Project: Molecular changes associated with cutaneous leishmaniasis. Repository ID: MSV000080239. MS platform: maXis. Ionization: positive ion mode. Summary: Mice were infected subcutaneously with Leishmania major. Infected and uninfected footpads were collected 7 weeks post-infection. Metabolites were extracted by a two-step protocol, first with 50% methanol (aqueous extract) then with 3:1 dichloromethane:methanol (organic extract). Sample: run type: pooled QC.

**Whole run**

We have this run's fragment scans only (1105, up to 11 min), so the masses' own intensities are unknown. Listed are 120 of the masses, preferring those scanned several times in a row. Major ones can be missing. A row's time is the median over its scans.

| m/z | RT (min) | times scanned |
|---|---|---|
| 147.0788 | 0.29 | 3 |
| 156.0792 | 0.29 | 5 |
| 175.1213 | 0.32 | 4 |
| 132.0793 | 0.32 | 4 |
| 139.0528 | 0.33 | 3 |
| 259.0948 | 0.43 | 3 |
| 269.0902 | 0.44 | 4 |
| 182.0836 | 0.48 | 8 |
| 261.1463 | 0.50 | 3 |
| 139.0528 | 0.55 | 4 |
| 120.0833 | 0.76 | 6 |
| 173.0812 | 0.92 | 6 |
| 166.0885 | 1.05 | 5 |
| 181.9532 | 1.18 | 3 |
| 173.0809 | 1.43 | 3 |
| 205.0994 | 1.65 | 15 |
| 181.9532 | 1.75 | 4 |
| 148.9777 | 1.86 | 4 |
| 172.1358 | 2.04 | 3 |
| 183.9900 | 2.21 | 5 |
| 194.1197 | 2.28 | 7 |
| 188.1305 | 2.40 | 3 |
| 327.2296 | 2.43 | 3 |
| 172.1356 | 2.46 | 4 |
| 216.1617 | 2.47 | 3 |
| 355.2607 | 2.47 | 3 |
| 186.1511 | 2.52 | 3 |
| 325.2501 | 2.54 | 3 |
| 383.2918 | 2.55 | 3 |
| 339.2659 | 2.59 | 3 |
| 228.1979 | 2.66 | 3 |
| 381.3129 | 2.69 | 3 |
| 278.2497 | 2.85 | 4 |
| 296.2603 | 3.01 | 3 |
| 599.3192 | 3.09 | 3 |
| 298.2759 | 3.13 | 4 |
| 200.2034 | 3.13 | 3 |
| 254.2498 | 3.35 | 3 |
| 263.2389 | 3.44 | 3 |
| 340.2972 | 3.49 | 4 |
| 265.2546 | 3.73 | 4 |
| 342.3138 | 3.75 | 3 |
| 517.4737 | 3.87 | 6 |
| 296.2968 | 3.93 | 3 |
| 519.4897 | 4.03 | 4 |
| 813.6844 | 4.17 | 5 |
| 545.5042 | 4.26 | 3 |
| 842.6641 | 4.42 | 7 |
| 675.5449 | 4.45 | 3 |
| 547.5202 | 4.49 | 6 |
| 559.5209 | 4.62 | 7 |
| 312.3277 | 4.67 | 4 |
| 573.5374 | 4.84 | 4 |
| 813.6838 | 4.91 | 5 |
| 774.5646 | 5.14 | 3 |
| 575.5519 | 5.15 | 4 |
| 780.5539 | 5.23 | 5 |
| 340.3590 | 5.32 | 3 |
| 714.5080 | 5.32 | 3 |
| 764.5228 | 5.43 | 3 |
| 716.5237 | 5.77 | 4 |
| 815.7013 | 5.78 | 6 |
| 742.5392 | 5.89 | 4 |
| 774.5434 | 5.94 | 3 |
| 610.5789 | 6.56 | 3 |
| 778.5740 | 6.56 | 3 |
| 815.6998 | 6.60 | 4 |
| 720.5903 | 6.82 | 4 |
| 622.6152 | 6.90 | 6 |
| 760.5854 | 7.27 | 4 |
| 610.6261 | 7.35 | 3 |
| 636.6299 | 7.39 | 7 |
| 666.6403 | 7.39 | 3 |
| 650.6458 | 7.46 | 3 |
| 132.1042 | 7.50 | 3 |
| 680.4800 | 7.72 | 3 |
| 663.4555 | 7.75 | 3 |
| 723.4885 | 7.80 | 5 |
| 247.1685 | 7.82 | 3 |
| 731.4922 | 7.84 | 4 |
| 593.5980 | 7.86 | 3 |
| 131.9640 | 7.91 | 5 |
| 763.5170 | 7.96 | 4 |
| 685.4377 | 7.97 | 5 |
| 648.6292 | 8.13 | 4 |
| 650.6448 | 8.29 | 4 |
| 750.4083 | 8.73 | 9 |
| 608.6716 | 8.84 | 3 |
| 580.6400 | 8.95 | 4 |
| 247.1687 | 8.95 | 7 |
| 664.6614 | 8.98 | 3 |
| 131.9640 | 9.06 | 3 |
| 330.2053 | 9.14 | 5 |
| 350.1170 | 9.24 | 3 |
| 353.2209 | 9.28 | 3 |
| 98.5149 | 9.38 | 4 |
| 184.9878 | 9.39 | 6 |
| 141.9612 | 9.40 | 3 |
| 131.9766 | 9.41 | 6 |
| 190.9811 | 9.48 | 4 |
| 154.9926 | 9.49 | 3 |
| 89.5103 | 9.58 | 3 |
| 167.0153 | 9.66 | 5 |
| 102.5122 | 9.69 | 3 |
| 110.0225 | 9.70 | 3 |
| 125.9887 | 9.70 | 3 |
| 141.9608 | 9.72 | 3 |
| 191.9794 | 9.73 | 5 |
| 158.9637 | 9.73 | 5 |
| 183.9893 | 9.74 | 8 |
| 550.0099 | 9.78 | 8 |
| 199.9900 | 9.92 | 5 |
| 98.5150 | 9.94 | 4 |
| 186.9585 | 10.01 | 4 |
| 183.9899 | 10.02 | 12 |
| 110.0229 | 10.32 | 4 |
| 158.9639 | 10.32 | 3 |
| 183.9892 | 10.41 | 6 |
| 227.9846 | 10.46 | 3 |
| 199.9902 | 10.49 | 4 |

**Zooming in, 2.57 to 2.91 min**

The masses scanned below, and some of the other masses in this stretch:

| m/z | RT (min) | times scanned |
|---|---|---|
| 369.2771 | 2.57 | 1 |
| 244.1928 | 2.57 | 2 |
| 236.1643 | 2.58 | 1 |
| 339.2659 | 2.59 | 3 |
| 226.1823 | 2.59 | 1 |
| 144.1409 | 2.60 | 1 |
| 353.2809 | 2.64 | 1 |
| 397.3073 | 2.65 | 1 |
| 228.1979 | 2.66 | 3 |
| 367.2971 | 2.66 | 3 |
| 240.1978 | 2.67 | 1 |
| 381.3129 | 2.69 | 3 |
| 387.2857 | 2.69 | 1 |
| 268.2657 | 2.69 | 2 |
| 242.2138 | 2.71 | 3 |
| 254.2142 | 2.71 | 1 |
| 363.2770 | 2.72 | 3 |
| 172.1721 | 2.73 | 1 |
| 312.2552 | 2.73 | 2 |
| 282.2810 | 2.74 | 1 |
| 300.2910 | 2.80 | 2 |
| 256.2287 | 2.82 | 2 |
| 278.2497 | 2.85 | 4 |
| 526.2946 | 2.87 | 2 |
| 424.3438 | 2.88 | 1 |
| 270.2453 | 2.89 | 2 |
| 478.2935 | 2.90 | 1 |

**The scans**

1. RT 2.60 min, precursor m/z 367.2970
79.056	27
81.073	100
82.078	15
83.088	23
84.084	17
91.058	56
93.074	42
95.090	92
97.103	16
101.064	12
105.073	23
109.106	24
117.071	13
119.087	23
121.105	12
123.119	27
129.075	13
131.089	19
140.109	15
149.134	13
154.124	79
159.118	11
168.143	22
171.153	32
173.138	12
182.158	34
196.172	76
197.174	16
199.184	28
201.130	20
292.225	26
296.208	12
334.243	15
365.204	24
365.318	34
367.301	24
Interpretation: Small ions: 159.118 C12H15+, 119.087 C9H11+, 117.071 C9H9+.

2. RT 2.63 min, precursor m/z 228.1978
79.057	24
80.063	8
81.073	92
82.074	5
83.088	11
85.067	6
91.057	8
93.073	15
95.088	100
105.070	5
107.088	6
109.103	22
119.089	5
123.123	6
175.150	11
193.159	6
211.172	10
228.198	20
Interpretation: Tentative composition C13H26NO2+. A better scan would help confirm this. Some main peaks are unassigned, so the spectrum may be mixed.

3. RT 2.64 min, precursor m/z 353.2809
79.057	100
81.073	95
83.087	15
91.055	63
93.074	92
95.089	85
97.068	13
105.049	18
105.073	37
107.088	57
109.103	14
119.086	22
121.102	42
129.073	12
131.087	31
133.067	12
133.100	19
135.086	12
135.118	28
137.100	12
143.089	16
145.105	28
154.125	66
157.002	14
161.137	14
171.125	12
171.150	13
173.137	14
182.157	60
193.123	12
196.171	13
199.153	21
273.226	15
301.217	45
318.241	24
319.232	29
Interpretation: Small ions: 171.150 C9H19N2O+, 135.118 C10H15+, 121.102 C9H13+, 119.086 C9H11+, 91.055 C7H7+. Often a marker: 91.055 (benzyl or tropylium); isomers are possible.

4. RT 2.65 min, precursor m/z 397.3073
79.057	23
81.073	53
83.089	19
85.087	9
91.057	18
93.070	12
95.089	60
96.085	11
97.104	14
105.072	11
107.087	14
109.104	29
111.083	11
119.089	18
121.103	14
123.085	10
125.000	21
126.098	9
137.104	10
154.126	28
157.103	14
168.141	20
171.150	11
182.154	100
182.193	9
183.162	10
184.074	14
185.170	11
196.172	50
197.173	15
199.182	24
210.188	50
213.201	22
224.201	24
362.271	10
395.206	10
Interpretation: Tentative composition C22H41N2O4+. Some main peaks are unassigned, so the spectrum may be mixed.

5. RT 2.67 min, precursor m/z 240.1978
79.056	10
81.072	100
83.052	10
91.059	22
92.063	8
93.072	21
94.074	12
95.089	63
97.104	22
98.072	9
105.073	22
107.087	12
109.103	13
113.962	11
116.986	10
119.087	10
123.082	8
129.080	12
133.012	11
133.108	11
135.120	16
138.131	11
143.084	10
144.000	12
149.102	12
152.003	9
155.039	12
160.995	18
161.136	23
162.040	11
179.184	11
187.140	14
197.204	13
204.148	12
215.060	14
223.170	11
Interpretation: Tentative composition C14H26NO2+. A better scan would help confirm this. Some main peaks are unassigned, so the spectrum may be mixed.

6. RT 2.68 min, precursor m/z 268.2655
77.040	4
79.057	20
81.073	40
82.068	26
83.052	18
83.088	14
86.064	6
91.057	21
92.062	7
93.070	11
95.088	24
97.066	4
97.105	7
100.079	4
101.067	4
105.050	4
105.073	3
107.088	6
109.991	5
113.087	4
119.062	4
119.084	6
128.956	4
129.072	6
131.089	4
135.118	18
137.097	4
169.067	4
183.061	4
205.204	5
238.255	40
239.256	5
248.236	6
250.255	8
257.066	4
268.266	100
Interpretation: Tentative composition C17H34NO+.

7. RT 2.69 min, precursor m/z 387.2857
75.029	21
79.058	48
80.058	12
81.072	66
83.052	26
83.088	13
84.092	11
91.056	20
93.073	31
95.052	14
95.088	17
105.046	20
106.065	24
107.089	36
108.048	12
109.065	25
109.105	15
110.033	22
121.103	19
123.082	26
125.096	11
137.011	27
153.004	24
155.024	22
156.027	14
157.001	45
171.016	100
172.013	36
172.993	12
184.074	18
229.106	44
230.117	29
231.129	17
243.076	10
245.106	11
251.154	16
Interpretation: Small ions: 121.103 C9H13+, 106.065 C7H8N+.

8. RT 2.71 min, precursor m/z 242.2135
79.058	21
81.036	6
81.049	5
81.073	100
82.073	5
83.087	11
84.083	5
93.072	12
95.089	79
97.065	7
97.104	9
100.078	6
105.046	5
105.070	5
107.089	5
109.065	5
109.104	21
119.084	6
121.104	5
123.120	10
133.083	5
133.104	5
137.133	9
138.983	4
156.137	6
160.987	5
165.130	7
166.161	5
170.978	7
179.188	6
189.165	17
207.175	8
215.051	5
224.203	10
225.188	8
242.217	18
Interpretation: Composition C14H28NO2+; not identified further. Some main peaks are unassigned, so the spectrum may be mixed.

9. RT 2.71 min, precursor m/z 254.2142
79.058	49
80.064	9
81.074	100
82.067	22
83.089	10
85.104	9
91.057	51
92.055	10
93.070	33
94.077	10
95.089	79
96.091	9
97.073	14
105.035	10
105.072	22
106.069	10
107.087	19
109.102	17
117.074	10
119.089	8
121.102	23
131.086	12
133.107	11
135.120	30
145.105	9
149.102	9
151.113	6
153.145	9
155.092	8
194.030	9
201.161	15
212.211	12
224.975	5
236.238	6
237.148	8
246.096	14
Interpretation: Small ions: 151.113 C10H15O+, 121.102 C9H13+, 109.102 C8H13+, 107.087 C8H11+, 82.067 C5H8N+.

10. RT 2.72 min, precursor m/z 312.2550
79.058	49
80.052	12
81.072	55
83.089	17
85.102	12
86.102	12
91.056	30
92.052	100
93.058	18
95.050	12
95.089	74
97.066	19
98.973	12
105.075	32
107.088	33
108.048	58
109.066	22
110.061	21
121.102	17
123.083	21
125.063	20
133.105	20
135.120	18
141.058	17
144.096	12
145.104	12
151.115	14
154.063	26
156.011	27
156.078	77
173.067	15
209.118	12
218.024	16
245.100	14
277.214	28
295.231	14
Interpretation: Tentative composition C18H34NO3+. Another ion of the same compound would help confirm this. Some main peaks are unassigned, so the spectrum may be mixed.

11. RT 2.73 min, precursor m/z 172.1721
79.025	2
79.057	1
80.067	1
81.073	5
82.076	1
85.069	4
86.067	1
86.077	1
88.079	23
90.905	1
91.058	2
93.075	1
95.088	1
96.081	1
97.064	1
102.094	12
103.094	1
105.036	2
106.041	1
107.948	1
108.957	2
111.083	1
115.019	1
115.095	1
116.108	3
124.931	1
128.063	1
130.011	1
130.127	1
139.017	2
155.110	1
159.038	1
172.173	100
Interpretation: Small ions: 116.108 C6H14NO+.

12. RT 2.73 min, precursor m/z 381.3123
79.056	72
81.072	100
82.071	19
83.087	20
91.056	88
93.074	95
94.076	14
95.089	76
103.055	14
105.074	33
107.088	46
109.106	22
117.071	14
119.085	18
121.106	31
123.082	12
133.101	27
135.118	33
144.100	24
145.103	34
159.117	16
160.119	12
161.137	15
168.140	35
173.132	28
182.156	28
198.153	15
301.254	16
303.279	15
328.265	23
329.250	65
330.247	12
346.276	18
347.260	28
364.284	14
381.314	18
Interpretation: Tentative composition C22H41N2O3+. A better scan would help confirm this. Some main peaks are unassigned, so the spectrum may be mixed.

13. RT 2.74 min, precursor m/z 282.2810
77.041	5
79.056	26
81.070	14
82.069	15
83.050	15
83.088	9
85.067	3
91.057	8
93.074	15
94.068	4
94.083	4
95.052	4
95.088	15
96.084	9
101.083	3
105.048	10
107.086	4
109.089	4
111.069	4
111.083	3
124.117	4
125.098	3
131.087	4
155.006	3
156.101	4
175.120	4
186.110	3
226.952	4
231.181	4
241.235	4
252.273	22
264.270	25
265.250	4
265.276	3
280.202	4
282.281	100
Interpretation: Tentative composition C18H36NO+.

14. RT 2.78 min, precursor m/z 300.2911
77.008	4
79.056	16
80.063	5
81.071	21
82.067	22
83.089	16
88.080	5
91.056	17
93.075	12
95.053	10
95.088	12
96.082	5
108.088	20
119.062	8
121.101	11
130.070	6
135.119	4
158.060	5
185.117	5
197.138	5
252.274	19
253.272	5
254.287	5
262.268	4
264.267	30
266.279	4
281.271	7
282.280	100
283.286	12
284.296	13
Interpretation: Composition C18H38NO2+; not identified further.

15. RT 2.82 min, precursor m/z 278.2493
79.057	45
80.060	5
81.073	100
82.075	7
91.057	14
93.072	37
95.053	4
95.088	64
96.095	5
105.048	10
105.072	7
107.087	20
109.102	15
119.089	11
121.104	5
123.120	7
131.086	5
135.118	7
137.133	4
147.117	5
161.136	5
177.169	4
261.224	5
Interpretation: Composition C18H32NO+; not identified further. Some main peaks are unassigned, so the spectrum may be mixed.

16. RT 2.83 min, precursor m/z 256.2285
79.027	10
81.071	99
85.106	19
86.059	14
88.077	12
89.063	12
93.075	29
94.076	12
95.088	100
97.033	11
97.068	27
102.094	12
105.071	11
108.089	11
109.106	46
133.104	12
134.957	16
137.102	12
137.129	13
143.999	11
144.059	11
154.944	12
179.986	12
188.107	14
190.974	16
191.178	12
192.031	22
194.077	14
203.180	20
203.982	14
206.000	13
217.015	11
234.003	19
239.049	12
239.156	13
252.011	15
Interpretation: Tentative composition C15H30NO2+. Some main peaks are unassigned, so the spectrum may be mixed.

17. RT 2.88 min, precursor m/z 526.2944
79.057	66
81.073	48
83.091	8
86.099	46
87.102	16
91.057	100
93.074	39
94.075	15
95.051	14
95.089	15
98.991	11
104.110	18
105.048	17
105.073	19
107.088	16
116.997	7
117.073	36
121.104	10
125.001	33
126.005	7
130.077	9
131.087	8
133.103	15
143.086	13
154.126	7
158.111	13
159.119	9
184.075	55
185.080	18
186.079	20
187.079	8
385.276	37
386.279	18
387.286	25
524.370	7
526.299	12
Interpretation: Losses from the precursor: C2H8NO4P to 385.276. Small ions: 143.086 C11H11+, 131.087 C10H11+, 95.051 C6H7O+.

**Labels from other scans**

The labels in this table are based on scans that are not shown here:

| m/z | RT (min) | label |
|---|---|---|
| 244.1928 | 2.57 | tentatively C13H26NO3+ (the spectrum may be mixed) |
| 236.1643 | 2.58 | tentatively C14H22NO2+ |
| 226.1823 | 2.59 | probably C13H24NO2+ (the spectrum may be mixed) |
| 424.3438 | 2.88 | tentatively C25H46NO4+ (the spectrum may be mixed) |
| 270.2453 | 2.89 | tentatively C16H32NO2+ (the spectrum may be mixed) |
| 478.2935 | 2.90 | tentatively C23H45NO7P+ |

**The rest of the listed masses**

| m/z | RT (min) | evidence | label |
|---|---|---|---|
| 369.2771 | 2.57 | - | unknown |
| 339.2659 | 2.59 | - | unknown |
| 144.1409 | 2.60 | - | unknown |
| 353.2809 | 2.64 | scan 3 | unknown |
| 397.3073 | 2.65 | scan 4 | tentatively C22H41N2O4+ (the spectrum may be mixed) |
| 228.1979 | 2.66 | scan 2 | tentatively C13H26NO2+ (the spectrum may be mixed) |
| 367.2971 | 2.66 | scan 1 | unknown |
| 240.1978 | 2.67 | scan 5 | tentatively C14H26NO2+ (the spectrum may be mixed) |
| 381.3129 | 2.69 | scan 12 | tentatively C22H41N2O3+ (the spectrum may be mixed) |
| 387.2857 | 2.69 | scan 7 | unknown |
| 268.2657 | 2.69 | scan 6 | tentatively C17H34NO+ |
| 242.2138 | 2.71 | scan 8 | probably C14H28NO2+ (the spectrum may be mixed) |
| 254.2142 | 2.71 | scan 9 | unknown |
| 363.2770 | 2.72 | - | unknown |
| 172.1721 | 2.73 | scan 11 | unknown |
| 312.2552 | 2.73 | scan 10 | tentatively C18H34NO3+ (the spectrum may be mixed) |
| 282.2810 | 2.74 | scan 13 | tentatively C18H36NO+ |
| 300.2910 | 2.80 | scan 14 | probably C18H38NO2+ |
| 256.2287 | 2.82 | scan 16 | tentatively C15H30NO2+ (the spectrum may be mixed) |
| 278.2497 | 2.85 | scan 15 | probably C18H32NO+ (the spectrum may be mixed) |
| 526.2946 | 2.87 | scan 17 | unknown |